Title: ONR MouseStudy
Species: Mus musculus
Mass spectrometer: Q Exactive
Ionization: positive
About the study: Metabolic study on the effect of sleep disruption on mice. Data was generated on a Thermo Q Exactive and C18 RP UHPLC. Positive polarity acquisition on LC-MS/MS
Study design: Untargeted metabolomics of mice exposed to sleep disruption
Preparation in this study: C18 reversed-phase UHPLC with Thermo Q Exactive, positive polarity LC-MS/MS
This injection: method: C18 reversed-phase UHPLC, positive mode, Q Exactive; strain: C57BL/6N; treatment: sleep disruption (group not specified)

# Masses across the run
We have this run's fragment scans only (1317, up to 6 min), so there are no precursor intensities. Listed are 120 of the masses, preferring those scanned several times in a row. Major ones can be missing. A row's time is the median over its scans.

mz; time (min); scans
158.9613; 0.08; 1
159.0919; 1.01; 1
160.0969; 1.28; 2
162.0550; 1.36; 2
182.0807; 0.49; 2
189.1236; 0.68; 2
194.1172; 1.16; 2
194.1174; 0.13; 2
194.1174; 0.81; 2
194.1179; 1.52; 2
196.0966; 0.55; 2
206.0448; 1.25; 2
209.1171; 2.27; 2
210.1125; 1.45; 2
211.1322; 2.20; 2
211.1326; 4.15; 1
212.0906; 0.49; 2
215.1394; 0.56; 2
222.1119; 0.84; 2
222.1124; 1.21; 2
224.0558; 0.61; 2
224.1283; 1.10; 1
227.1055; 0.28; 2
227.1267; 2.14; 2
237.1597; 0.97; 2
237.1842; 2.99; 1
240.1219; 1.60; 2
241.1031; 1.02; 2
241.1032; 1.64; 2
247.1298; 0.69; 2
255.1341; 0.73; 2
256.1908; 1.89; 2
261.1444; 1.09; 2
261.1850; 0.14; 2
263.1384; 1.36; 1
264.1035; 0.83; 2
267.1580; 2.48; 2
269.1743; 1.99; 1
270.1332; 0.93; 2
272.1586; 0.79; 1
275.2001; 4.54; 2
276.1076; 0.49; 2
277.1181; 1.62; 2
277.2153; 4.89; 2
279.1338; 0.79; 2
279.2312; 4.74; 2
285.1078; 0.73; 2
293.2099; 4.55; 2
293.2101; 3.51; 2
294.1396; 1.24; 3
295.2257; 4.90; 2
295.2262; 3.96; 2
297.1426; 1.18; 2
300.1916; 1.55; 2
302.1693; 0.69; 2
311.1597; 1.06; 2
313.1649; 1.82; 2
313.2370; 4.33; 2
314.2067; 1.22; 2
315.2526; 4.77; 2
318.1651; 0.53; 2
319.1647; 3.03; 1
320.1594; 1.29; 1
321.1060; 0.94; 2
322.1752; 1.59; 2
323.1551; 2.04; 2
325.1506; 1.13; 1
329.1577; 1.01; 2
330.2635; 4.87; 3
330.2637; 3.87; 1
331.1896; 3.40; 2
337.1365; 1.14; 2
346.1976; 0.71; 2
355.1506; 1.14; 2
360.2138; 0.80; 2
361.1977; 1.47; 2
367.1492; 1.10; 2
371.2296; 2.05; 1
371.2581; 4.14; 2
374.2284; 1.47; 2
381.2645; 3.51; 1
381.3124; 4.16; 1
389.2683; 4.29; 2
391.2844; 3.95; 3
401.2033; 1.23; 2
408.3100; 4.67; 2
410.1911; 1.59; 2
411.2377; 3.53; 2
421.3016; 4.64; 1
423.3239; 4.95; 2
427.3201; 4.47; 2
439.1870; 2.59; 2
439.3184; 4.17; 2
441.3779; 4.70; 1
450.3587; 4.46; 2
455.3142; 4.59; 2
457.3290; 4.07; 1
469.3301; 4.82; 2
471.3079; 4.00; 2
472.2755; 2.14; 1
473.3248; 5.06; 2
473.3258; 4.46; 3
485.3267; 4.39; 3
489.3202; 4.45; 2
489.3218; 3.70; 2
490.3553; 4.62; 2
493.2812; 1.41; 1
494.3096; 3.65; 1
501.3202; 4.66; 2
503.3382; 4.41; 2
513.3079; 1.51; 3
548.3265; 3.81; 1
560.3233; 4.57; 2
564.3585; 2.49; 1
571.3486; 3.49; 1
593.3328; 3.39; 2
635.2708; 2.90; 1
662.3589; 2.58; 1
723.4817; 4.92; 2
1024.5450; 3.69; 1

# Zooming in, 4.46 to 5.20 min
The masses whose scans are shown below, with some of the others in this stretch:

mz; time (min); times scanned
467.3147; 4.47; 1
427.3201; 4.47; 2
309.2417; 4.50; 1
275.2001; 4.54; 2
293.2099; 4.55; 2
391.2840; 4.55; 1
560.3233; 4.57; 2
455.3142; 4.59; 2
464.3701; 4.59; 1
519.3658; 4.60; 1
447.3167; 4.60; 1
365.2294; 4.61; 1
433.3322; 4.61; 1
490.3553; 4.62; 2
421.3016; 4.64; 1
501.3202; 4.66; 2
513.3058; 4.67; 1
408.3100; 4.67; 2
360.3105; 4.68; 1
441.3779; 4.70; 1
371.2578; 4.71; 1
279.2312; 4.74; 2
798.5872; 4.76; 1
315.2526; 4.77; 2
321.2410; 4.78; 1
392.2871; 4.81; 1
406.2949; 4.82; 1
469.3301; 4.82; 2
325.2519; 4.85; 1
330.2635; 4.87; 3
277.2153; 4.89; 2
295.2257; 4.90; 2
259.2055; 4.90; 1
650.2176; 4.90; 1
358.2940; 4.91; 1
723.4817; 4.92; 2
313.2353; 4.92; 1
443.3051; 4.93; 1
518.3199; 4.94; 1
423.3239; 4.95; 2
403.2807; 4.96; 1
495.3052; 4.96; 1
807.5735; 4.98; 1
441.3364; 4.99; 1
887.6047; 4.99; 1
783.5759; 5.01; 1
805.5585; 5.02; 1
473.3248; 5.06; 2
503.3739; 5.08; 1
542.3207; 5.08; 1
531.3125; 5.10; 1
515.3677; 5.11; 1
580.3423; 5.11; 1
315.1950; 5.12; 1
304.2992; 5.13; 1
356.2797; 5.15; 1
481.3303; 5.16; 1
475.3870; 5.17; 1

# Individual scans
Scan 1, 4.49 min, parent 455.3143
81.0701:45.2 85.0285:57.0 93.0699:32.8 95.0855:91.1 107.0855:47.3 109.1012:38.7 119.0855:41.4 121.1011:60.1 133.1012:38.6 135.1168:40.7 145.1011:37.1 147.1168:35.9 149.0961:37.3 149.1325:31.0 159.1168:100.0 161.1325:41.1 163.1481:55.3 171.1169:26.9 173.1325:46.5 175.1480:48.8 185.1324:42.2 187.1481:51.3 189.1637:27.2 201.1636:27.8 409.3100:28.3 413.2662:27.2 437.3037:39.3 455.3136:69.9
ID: The ion is C29H43O4+.
Peak assignments: 81.0701 C6H9+; 85.0285 C4H5O2+; 93.0699 C7H9+; 95.0855 C7H11+; 107.0855 C8H11+; 109.1012 C8H13+; 119.0855 C9H11+; 121.1011 C9H13+; 133.1012 C10H13+; 135.1168 C10H15+; 145.1011 C11H13+; 147.1168 C11H15+; 149.0961 C10H13O+; 149.1325 C11H17+; 159.1168 C12H15+; 161.1325 C12H17+; 163.1481 C12H19+; 171.1169 C13H15+; 173.1325 C13H17+; 175.1480 C13H19+; 185.1324 C14H17+; 187.1481 C14H19+; 189.1637 C14H21+; 201.1636 C15H21+; 409.3100 C28H41O2+ loss of CH2O2; 437.3037 C29H41O3+ loss of H2O; 455.3136 precursor

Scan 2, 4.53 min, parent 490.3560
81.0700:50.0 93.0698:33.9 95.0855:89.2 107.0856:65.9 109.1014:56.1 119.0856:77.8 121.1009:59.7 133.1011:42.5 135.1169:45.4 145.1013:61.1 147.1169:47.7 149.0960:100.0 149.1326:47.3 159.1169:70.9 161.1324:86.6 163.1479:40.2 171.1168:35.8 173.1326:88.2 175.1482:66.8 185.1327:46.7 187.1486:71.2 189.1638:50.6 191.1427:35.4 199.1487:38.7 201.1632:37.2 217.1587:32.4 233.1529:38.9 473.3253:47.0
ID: Ion C29H48NO5+, likely [M+NH4]+ of C29H44O5; structure open.
Peak assignments: 81.0700 C6H9+; 93.0698 C7H9+; 95.0855 C7H11+; 107.0856 C8H11+; 109.1014 C8H13+; 119.0856 C9H11+; 121.1009 C9H13+; 133.1011 C10H13+; 135.1169 C10H15+; 145.1013 C11H13+; 147.1169 C11H15+; 149.0960 C10H13O+; 149.1326 C11H17+; 159.1169 C12H15+; 161.1324 C12H17+; 163.1479 C12H19+; 171.1168 C13H15+; 173.1326 C13H17+; 175.1482 C13H19+; 185.1327 C14H17+; 187.1486 C14H19+; 189.1638 C14H21+; 191.1427 C13H19O+; 199.1487 C15H19+; 201.1632 C15H21+; 217.1587 C15H21O+; 233.1529 C15H21O2+; 473.3253 C29H45O5+ loss of NH3

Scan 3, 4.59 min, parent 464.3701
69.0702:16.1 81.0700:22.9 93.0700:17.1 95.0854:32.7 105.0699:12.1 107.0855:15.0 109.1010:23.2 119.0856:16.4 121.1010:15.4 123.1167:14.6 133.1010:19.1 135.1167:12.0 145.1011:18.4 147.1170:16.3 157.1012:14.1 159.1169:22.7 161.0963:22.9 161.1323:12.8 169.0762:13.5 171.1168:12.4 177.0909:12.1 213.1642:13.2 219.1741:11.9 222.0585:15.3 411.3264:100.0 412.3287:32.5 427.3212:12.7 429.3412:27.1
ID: Small ions: 171.1168 C13H15+, 161.1323 C12H17+, 159.1169 C12H15+, 157.1012 C12H13+, 147.1170 C11H15+, 145.1011 C11H13+, 135.1167 C10H15+, 133.1010 C10H13+, 123.1167 C9H15+, 121.1010 C9H13+, 119.0856 C9H11+, 109.1010 C8H13+, 107.0855 C8H11+, 105.0699 C8H9+, 95.0854 C7H11+, 93.0700 C7H9+, 81.0700 C6H9+, 69.0702 C5H9+.

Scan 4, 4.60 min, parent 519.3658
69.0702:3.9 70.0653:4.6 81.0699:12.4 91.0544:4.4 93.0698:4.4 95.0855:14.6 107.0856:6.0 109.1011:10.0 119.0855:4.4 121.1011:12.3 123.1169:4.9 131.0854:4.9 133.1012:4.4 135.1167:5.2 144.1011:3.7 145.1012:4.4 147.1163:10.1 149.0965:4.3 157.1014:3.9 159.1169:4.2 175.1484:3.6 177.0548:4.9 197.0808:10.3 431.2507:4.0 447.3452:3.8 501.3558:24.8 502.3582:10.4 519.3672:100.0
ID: Mass differences fit H2O to 501.3558. Small ions: 159.1169 C12H15+, 157.1014 C12H13+, 149.0965 C10H13O+, 147.1163 C11H15+, 145.1012 C11H13+, 135.1167 C10H15+, 133.1012 C10H13+, 131.0854 C10H11+, 123.1169 C9H15+, 121.1011 C9H13+, 119.0855 C9H11+, 109.1011 C8H13+, 107.0856 C8H11+, 95.0855 C7H11+, 93.0698 C7H9+, 91.0544 C7H7+, 81.0699 C6H9+, 70.0653 C4H8N+, 69.0702 C5H9+. Commonly read as 91.0544 (benzyl or tropylium), 70.0653 (proline immonium), though other structures fit.

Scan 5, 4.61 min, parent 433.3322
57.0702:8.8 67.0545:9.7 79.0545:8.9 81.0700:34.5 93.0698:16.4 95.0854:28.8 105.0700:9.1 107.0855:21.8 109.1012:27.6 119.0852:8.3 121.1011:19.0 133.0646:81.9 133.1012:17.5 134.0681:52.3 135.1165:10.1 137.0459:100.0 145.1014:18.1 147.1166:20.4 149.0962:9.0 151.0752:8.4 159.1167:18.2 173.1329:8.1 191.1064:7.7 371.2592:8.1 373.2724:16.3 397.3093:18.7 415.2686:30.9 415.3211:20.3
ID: Ion formula probably C27H45O4+.
Structure candidates for C27H44O4 [M+H]+, most likely first: Calcitetrol, C=C1C(=CC=C2CCCC3(C)C2CCC3C(C)CCC(O)C(C)(C)O)CC(O)CC1O: 0.18; 1alpha,23S,25-trihydroxycholecalciferol, C=C1C(=CC=C2CCCC3(C)C2CCC3C(C)CC(O)CC(C)(C)O)CC(O)CC1O: 0.04; something else: 0.78
Peak assignments: 57.0702 C4H9+; 67.0545 C5H7+; 79.0545 C6H7+; 81.0700 C6H9+; 93.0698 C7H9+; 95.0854 C7H11+; 105.0700 C8H9+; 107.0855 C8H11+; 109.1012 C8H13+; 119.0852 C9H11+; 121.1011 C9H13+; 133.0646 C9H9O+; 133.1012 C10H13+; 135.1165 C10H15+; 145.1014 C11H13+; 147.1166 C11H15+; 149.0962 C10H13O+; 151.0752 C9H11O2+; 159.1167 C12H15+; 173.1329 C13H17+; 191.1064 C12H15O2+; 371.2592 C24H35O3+; 373.2724 C24H37O3+ loss of C3H8O; 397.3093 C27H41O2+ loss of 2 H2O; 415.3211 C27H43O3+ loss of H2O

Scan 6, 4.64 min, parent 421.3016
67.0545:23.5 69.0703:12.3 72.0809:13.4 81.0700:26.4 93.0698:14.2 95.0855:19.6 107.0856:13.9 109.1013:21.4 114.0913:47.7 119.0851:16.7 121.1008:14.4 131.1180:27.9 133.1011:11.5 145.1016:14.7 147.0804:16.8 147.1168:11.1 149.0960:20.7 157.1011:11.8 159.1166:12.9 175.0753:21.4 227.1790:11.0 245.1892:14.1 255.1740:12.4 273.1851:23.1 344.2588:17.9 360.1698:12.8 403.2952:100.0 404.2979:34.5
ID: Small ions: 159.1166 C12H15+, 157.1011 C12H13+, 147.1168 C11H15+, 145.1016 C11H13+, 133.1011 C10H13+, 131.1180 C6H15N2O+, 121.1008 C9H13+, 119.0851 C9H11+, 109.1013 C8H13+, 107.0856 C8H11+, 95.0855 C7H11+, 93.0698 C7H9+, 81.0700 C6H9+, 72.0809 C4H10N+, 69.0703 C5H9+, 67.0545 C5H7+.

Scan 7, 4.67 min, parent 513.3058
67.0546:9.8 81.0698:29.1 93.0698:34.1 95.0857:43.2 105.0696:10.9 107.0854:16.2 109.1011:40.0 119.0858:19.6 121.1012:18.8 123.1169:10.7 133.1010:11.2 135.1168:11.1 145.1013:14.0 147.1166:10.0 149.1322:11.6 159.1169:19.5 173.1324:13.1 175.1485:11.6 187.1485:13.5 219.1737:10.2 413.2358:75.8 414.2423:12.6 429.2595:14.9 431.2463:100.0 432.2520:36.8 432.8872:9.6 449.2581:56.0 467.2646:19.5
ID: Mass differences fit C2H6O to 467.2646. Small ions: 173.1324 C13H17+, 159.1169 C12H15+, 149.1322 C11H17+, 147.1166 C11H15+, 145.1013 C11H13+, 135.1168 C10H15+, 133.1010 C10H13+, 123.1169 C9H15+, 121.1012 C9H13+, 119.0858 C9H11+, 109.1011 C8H13+, 107.0854 C8H11+, 105.0696 C8H9+, 95.0857 C7H11+, 93.0698 C7H9+, 81.0698 C6H9+, 67.0546 C5H7+.

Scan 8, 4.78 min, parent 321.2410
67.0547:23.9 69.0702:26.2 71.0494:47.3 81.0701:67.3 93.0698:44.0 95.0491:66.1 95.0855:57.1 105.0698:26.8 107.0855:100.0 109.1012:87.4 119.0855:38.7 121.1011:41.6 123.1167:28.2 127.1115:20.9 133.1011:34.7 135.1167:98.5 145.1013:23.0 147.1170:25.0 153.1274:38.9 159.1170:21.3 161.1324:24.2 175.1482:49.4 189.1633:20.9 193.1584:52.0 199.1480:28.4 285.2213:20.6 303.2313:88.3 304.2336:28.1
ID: Ion C20H33O3+, likely [M+H]+ of C20H32O3; structure open.
Peak assignments: 67.0547 C5H7+; 69.0702 C5H9+; 71.0494 C4H7O+; 81.0701 C6H9+; 93.0698 C7H9+; 95.0491 C6H7O+; 95.0855 C7H11+; 105.0698 C8H9+; 107.0855 C8H11+; 109.1012 C8H13+; 119.0855 C9H11+; 121.1011 C9H13+; 123.1167 C9H15+; 127.1115 C8H15O+; 133.1011 C10H13+; 135.1167 C10H15+; 145.1013 C11H13+; 147.1170 C11H15+; 153.1274 C10H17O+; 159.1170 C12H15+; 161.1324 C12H17+; 175.1482 C13H19+; 189.1633 C14H21+; 193.1584 C13H21O+; 285.2213 C20H29O+ loss of 2 H2O; 303.2313 C20H31O2+ loss of H2O

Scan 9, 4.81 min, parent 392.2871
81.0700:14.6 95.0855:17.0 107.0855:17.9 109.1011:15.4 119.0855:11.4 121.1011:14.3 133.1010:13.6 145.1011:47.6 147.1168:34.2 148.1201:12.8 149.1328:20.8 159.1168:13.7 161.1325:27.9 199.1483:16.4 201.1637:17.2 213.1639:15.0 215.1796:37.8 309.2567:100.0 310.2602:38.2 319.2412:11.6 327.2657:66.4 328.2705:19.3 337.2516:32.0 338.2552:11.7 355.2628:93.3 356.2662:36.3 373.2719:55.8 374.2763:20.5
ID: [M+H]+ of C24H38O4; a weak lead is 12-Ketolithocholic acid, CC(CCC(=O)O)C1CCC2C3CCC4CC(O)CCC4(C)C3CC(=O)C12C or something close to it. Likely class: Steroids and steroid derivatives. The selected precursor is its M+1 isotope peak.

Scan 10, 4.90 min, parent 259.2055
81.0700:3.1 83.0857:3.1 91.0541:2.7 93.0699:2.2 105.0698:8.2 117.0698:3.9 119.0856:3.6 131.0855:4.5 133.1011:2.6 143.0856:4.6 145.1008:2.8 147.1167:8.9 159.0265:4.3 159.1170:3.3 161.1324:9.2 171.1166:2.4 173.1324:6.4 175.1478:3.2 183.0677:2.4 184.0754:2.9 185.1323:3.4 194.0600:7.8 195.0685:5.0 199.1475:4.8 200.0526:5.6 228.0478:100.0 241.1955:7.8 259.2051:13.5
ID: The ion is C18H27O+. Much of the strong signal is not assigned to this ion.

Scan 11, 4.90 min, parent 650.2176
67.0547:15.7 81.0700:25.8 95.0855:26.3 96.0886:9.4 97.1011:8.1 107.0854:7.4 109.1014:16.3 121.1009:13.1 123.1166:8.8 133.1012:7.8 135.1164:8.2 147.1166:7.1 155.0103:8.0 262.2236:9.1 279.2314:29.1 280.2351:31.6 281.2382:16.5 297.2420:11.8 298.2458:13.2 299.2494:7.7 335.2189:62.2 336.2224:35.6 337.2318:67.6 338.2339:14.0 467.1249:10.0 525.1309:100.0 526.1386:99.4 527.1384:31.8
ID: Small ions: 147.1166 C11H15+, 135.1164 C10H15+, 133.1012 C10H13+, 123.1166 C9H15+, 121.1009 C9H13+, 109.1014 C8H13+, 107.0854 C8H11+, 97.1011 C7H13+, 95.0855 C7H11+, 81.0700 C6H9+, 67.0547 C5H7+.

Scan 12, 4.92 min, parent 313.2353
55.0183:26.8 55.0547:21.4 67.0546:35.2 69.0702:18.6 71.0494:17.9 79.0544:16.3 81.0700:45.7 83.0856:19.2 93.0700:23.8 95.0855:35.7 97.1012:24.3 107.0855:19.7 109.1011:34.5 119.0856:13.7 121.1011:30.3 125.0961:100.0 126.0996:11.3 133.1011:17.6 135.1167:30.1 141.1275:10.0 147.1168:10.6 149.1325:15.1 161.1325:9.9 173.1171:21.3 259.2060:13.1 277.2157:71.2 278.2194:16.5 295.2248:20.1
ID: Tentatively the lipid FA 18:2;O2 (C18H32O4, [M+H]+).
Peak assignments: 55.0183 C3H3O+; 55.0547 C4H7+; 67.0546 C5H7+; 69.0702 C5H9+; 71.0494 C4H7O+; 79.0544 C6H7+; 81.0700 C6H9+; 83.0856 C6H11+; 93.0700 C7H9+; 95.0855 C7H11+; 97.1012 C7H13+; 107.0855 C8H11+; 109.1011 C8H13+; 119.0856 C9H11+; 121.1011 C9H13+; 125.0961 C8H13O+; 133.1011 C10H13+; 135.1167 C10H15+; 141.1275 C9H17O+; 147.1168 C11H15+; 149.1325 C11H17+; 161.1325 C12H17+; 173.1171 C9H17O3+; 259.2060 C18H27O+ loss of 3 H2O; 277.2157 C18H29O2+ loss of 2 H2O

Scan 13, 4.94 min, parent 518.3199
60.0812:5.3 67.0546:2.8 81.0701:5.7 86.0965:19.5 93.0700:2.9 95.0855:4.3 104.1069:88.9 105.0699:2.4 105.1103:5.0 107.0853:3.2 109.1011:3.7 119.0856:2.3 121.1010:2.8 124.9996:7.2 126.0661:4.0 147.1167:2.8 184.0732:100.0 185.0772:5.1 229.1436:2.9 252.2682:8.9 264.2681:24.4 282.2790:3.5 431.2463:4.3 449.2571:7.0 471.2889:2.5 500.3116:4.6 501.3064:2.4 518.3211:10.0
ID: Ion formula probably C24H50NNaO7P+. Another ion of the same compound would help confirm this.
Peak assignments: 60.0812 C3H10N+; 81.0701 C6H9+; 86.0965 C5H12N+; 95.0855 C7H11+; 104.1069 C5H14NO+; 252.2682 C17H34N+; 264.2681 C18H34N+; 500.3116 C24H48NNaO6P+ loss of H2O; 518.3211 precursor

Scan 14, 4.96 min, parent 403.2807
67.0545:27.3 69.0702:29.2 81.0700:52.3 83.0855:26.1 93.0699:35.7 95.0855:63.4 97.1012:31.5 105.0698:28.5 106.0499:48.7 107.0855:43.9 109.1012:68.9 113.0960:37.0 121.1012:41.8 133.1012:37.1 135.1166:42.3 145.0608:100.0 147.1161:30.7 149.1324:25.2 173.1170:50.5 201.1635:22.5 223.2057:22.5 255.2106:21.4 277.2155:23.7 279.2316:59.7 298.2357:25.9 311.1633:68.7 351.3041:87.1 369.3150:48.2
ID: Ion C20H39N2O6+, likely [M+H]+ of C20H38N2O6; structure open. Likely class: Carboxylic acids and derivatives. This scan alone may not settle the call.
Structure candidates for C20H38N2O6 [M+H]+, most likely first: CCCCCCCCCCCCC(O)CC(=O)NCC(=O)NC(CO)C(=O)O (in silico): 0.07; CC(C)CCCCCCCCCC(O)CC(=O)NCC(=O)NC(CO)C(=O)O (in silico): 0.06; something else: 0.87
Peak assignments: 67.0545 C5H7+; 69.0702 C5H9+; 81.0700 C6H9+; 83.0855 C6H11+; 93.0699 C7H9+; 95.0855 C7H11+; 97.1012 C7H13+; 105.0698 C8H9+; 106.0499 C3H8NO3+; 107.0855 C8H11+; 109.1012 C8H13+; 113.0960 C7H13O+; 121.1012 C9H13+; 133.1012 C10H13+; 135.1166 C10H15+; 145.0608 C5H9N2O3+; 147.1161 C11H15+; 149.1324 C11H17+; 173.1170 C9H17O3+; 201.1635 C15H21+; 223.2057 C15H27O+; 255.2106 C19H27+; 277.2155 C18H29O2+; 279.2316 C18H31O2+

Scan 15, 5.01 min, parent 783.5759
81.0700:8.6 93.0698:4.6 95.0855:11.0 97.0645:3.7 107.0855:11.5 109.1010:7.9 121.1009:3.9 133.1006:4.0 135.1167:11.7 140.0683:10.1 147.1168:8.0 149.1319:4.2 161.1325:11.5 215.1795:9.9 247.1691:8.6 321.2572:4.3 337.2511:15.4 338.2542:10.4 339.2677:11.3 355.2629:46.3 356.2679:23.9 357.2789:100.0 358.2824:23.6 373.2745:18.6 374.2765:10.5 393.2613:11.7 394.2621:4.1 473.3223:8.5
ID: [M+H]+ of C48H78O8; a weak lead is CC(CCC(=O)O)C1CCC2C3C(O)CC4CC(OC(=O)CCC(C)C5CCC6C7C(O)CC8CC(O)CCC8(C)C7CC(O)C56C)CCC4(C)C3CCC12C or something close to it.
Structure candidates for C48H78O8 [M+H]+, most likely first: CC(CCC(=O)O)C1CCC2C3C(O)CC4CC(OC(=O)CCC(C)C5CCC6C7C(O)CC8CC(O)CCC8(C)C7CC(O)C56C)CCC4(C)C3CCC12C: 0.38; CC(CCC(=O)OC1CCC2(C)C(C1)CC(O)C1C2CC(O)C2(C)C(C(C)CCC(=O)O)CCC12)C1CCC2C3CCC4CC(O)CCC4(C)C3CC(O)C12C: 0.10; CC(CCC(=O)OC1CCC2(C)C(C1)CC(O)C1C2CC(O)C2(C)C(C(C)CCC(=O)O)CCC12)C1CCC2C3C(O)CC4CC(O)CCC4(C)C3CCC12C: 0.07; something else: 0.45
Peak assignments: 81.0700 C6H9+; 93.0698 C7H9+; 95.0855 C7H11+; 107.0855 C8H11+; 109.1010 C8H13+; 135.1167 C10H15+; 147.1168 C11H15+; 149.1319 C11H17+; 161.1325 C12H17+; 215.1795 C16H23+; 247.1691 C16H23O2+; 321.2572 C24H33+; 337.2511 C24H33O+; 339.2677 C24H35O+; 355.2629 C24H35O2+; 357.2789 C24H37O2+; 373.2745 C24H37O3+; 393.2613 C23H37O5+

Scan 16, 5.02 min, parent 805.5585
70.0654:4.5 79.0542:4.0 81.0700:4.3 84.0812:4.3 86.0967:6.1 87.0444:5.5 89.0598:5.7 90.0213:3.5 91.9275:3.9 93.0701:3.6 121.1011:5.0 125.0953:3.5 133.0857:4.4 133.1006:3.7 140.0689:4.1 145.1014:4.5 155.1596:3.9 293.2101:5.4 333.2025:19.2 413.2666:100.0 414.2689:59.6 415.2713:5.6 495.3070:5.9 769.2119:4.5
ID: Elutes with scan 15, and the two masses fit one molecule, C48H78O8, as [M+H]+ there and [M+Na]+ here. [M+Na]+ of C48H78O8; a weak lead is CC(CCC(=O)O)C1CCC2C3C(O)CC4CC(OC(=O)CCC(C)C5CCC6C7C(O)CC8CC(O)CCC8(C)C7CC(O)C56C)CCC4(C)C3CCC12C or something close to it. Another ion of the same compound would help confirm this.
Peak assignments: 81.0700 C6H9+; 87.0444 C4H7O2+; 121.1011 C9H13+; 145.1014 C11H13+; 333.2025 C18H30NaO4+; 495.3070 C29H44NaO5+

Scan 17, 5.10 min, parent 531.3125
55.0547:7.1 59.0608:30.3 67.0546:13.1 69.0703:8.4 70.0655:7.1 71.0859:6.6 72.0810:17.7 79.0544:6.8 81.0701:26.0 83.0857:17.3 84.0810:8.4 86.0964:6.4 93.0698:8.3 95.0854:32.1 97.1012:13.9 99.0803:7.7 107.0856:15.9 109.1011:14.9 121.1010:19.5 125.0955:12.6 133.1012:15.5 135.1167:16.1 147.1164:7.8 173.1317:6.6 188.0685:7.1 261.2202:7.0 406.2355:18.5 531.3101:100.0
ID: Small ions: 173.1317 C13H17+, 147.1164 C11H15+, 135.1167 C10H15+, 133.1012 C10H13+, 121.1010 C9H13+, 109.1011 C8H13+, 107.0856 C8H11+, 97.1012 C7H13+, 95.0854 C7H11+, 93.0698 C7H9+, 86.0964 C5H12N+, 84.0810 C5H10N+, 83.0857 C6H11+, 81.0701 C6H9+, 79.0544 C6H7+, 72.0810 C4H10N+, 71.0859 C5H11+, 70.0655 C4H8N+, 69.0703 C5H9+, 67.0546 C5H7+, 59.0608 C2H7N2+, 55.0547 C4H7+. Commonly read as 86.0964 (leucine or isoleucine immonium), 84.0810 (lysine or pipecolate immonium), 70.0655 (proline immonium), though other structures fit. Ranked ion formulas (unconfirmed): C23H43N6O8+ 0.09.

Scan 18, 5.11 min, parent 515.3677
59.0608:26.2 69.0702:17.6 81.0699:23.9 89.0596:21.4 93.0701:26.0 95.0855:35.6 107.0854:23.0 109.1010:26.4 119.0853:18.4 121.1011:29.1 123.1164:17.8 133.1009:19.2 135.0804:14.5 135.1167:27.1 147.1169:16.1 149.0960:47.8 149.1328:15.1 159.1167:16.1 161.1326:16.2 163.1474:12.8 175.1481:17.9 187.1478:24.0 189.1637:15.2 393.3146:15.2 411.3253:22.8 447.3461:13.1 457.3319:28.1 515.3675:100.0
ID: Small ions: 163.1474 C12H19+, 161.1326 C12H17+, 159.1167 C12H15+, 149.1328 C11H17+, 147.1169 C11H15+, 135.1167 C10H15+, 133.1009 C10H13+, 123.1164 C9H15+, 121.1011 C9H13+, 119.0853 C9H11+, 109.1010 C8H13+, 107.0854 C8H11+, 95.0855 C7H11+, 93.0701 C7H9+, 89.0596 C4H9O2+, 81.0699 C6H9+, 69.0702 C5H9+, 59.0608 C2H7N2+. Commonly read as 89.0596 (polyethylene glycol unit), though other structures fit. Ranked ion formulas (unconfirmed): C27H51N2O7+ 0.37.

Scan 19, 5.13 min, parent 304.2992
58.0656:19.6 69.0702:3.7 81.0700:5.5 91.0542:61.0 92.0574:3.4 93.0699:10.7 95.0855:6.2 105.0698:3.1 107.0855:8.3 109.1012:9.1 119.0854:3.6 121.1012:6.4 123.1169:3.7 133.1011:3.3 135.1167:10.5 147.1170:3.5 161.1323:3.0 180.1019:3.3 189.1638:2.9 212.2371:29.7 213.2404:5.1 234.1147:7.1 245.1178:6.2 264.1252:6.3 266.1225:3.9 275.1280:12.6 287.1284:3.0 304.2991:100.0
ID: Ion formula probably C21H38N+. This scan alone may not settle the call.
Peak assignments: 58.0656 C3H8N+; 69.0702 C5H9+; 81.0700 C6H9+; 91.0542 C7H7+; 93.0699 C7H9+; 95.0855 C7H11+; 105.0698 C8H9+; 107.0855 C8H11+; 109.1012 C8H13+; 119.0854 C9H11+; 121.1012 C9H13+; 123.1169 C9H15+; 133.1011 C10H13+; 135.1167 C10H15+; 147.1170 C11H15+; 161.1323 C12H17+; 189.1638 C14H21+; 212.2371 C14H30N+ loss of C7H8; 304.2991 precursor

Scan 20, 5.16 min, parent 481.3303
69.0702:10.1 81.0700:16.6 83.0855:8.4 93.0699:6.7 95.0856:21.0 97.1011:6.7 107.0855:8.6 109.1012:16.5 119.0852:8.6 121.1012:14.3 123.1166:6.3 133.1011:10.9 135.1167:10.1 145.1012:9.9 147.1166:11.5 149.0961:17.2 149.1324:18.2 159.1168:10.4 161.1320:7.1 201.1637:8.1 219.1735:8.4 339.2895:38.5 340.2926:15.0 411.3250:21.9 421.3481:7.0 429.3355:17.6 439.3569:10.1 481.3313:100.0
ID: Small ions: 161.1320 C12H17+, 159.1168 C12H15+, 149.1324 C11H17+, 149.0961 C10H13O+, 147.1166 C11H15+, 145.1012 C11H13+, 135.1167 C10H15+, 133.1011 C10H13+, 123.1166 C9H15+, 121.1012 C9H13+, 119.0852 C9H11+, 109.1012 C8H13+, 107.0855 C8H11+, 97.1011 C7H13+, 95.0856 C7H11+, 93.0699 C7H9+, 83.0855 C6H11+, 81.0700 C6H9+, 69.0702 C5H9+.

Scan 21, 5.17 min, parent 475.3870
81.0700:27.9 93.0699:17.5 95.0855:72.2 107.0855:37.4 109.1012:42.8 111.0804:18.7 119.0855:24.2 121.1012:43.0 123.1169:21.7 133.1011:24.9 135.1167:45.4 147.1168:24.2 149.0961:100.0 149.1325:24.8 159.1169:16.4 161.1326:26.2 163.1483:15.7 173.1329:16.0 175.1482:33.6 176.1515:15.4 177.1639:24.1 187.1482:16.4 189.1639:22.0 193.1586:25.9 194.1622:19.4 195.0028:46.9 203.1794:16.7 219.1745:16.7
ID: Small ions: 173.1329 C13H17+, 163.1483 C12H19+, 161.1326 C12H17+, 159.1169 C12H15+, 149.1325 C11H17+, 149.0961 C10H13O+, 147.1168 C11H15+, 135.1167 C10H15+, 133.1011 C10H13+, 123.1169 C9H15+, 121.1012 C9H13+, 119.0855 C9H11+, 109.1012 C8H13+, 107.0855 C8H11+, 95.0855 C7H11+, 93.0699 C7H9+, 81.0700 C6H9+.

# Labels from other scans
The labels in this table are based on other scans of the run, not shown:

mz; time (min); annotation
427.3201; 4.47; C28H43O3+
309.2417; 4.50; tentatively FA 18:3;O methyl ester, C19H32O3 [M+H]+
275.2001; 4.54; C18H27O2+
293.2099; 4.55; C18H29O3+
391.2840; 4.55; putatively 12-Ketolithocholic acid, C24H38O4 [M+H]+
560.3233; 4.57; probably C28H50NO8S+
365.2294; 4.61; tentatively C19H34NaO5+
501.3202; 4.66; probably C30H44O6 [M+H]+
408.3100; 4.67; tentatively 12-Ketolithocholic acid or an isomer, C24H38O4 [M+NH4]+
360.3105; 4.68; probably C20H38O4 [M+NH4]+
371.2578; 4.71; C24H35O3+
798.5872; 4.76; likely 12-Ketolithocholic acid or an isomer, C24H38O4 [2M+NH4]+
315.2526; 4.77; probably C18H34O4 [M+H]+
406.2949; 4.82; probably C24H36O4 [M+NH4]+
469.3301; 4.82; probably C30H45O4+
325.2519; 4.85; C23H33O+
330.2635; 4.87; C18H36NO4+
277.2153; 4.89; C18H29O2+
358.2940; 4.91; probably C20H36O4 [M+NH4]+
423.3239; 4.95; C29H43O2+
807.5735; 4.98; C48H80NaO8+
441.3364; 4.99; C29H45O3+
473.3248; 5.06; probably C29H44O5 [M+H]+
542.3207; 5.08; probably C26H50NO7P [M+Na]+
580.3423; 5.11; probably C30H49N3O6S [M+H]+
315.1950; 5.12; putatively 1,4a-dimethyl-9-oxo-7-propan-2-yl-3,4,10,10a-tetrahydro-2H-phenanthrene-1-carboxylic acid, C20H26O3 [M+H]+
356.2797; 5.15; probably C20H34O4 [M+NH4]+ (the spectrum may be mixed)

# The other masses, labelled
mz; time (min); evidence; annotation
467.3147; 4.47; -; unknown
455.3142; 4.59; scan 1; C29H43O4+
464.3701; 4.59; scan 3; unknown
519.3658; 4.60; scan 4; unknown
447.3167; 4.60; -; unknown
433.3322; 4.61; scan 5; tentatively C27H45O4+
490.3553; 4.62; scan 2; probably C29H44O5 [M+NH4]+
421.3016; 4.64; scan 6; unknown
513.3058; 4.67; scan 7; unknown
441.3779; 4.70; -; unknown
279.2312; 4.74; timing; probably [M+H-2H2O]+ of the molecule that gives 315.2526 (C18H34O4)
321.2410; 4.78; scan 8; probably C20H32O3 [M+H]+
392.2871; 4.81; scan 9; perhaps an isotope peak of C24H39O4+
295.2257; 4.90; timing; probably [M+H-H2O]+ of the molecule that gives 313.2353 (tentatively FA 18:2;O2)
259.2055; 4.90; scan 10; probably C18H27O+ (the spectrum may be mixed)
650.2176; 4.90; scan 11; unknown
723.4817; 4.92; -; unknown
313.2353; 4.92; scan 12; tentatively FA 18:2;O2, C18H32O4 [M+H]+
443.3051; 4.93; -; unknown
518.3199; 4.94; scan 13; tentatively C24H50NNaO7P+
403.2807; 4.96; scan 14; probably C20H38N2O6 [M+H]+
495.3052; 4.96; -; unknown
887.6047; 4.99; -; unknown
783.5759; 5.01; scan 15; tentatively CC(CCC(=O)O)C1CCC2C3C(O)CC4CC(OC(=O)CCC(C)C5CCC6C7C(O)CC8CC(O)CCC8(C)C7CC(O)C56C)CCC4(C)C3CCC12C or an isomer, C48H78O8 [M+H]+
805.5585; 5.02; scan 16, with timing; probably [M+Na]+ of the molecule that gives 783.5759 (C48H78O8)
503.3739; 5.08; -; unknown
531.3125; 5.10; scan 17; unknown
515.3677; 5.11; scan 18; unknown
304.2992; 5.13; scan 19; tentatively C21H38N+
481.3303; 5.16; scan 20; unknown
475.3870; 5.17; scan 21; unknown

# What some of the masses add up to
- At 4.77 min, 2 masses probably come from one molecule, C18H34O4: 315.2526 [M+H]+ and 279.2312 [M+H-2H2O]+.
- At 4.92 min, 2 masses probably come from one molecule, tentatively FA 18:2;O2 (C18H32O4): 313.2353 [M+H]+ and 295.2257 [M+H-H2O]+.
- At 5.01 min, 2 masses probably come from one molecule, tentatively CC(CCC(=O)O)C1CCC2C3C(O)CC4CC(OC(=O)CCC(C)C5CCC6C7C(O)CC8CC(O)CCC8(C)C7CC(O)C56C)CCC4(C)C3CCC12C or an isomer (C48H78O8): 783.5759 [M+H]+ and 805.5585 [M+Na]+.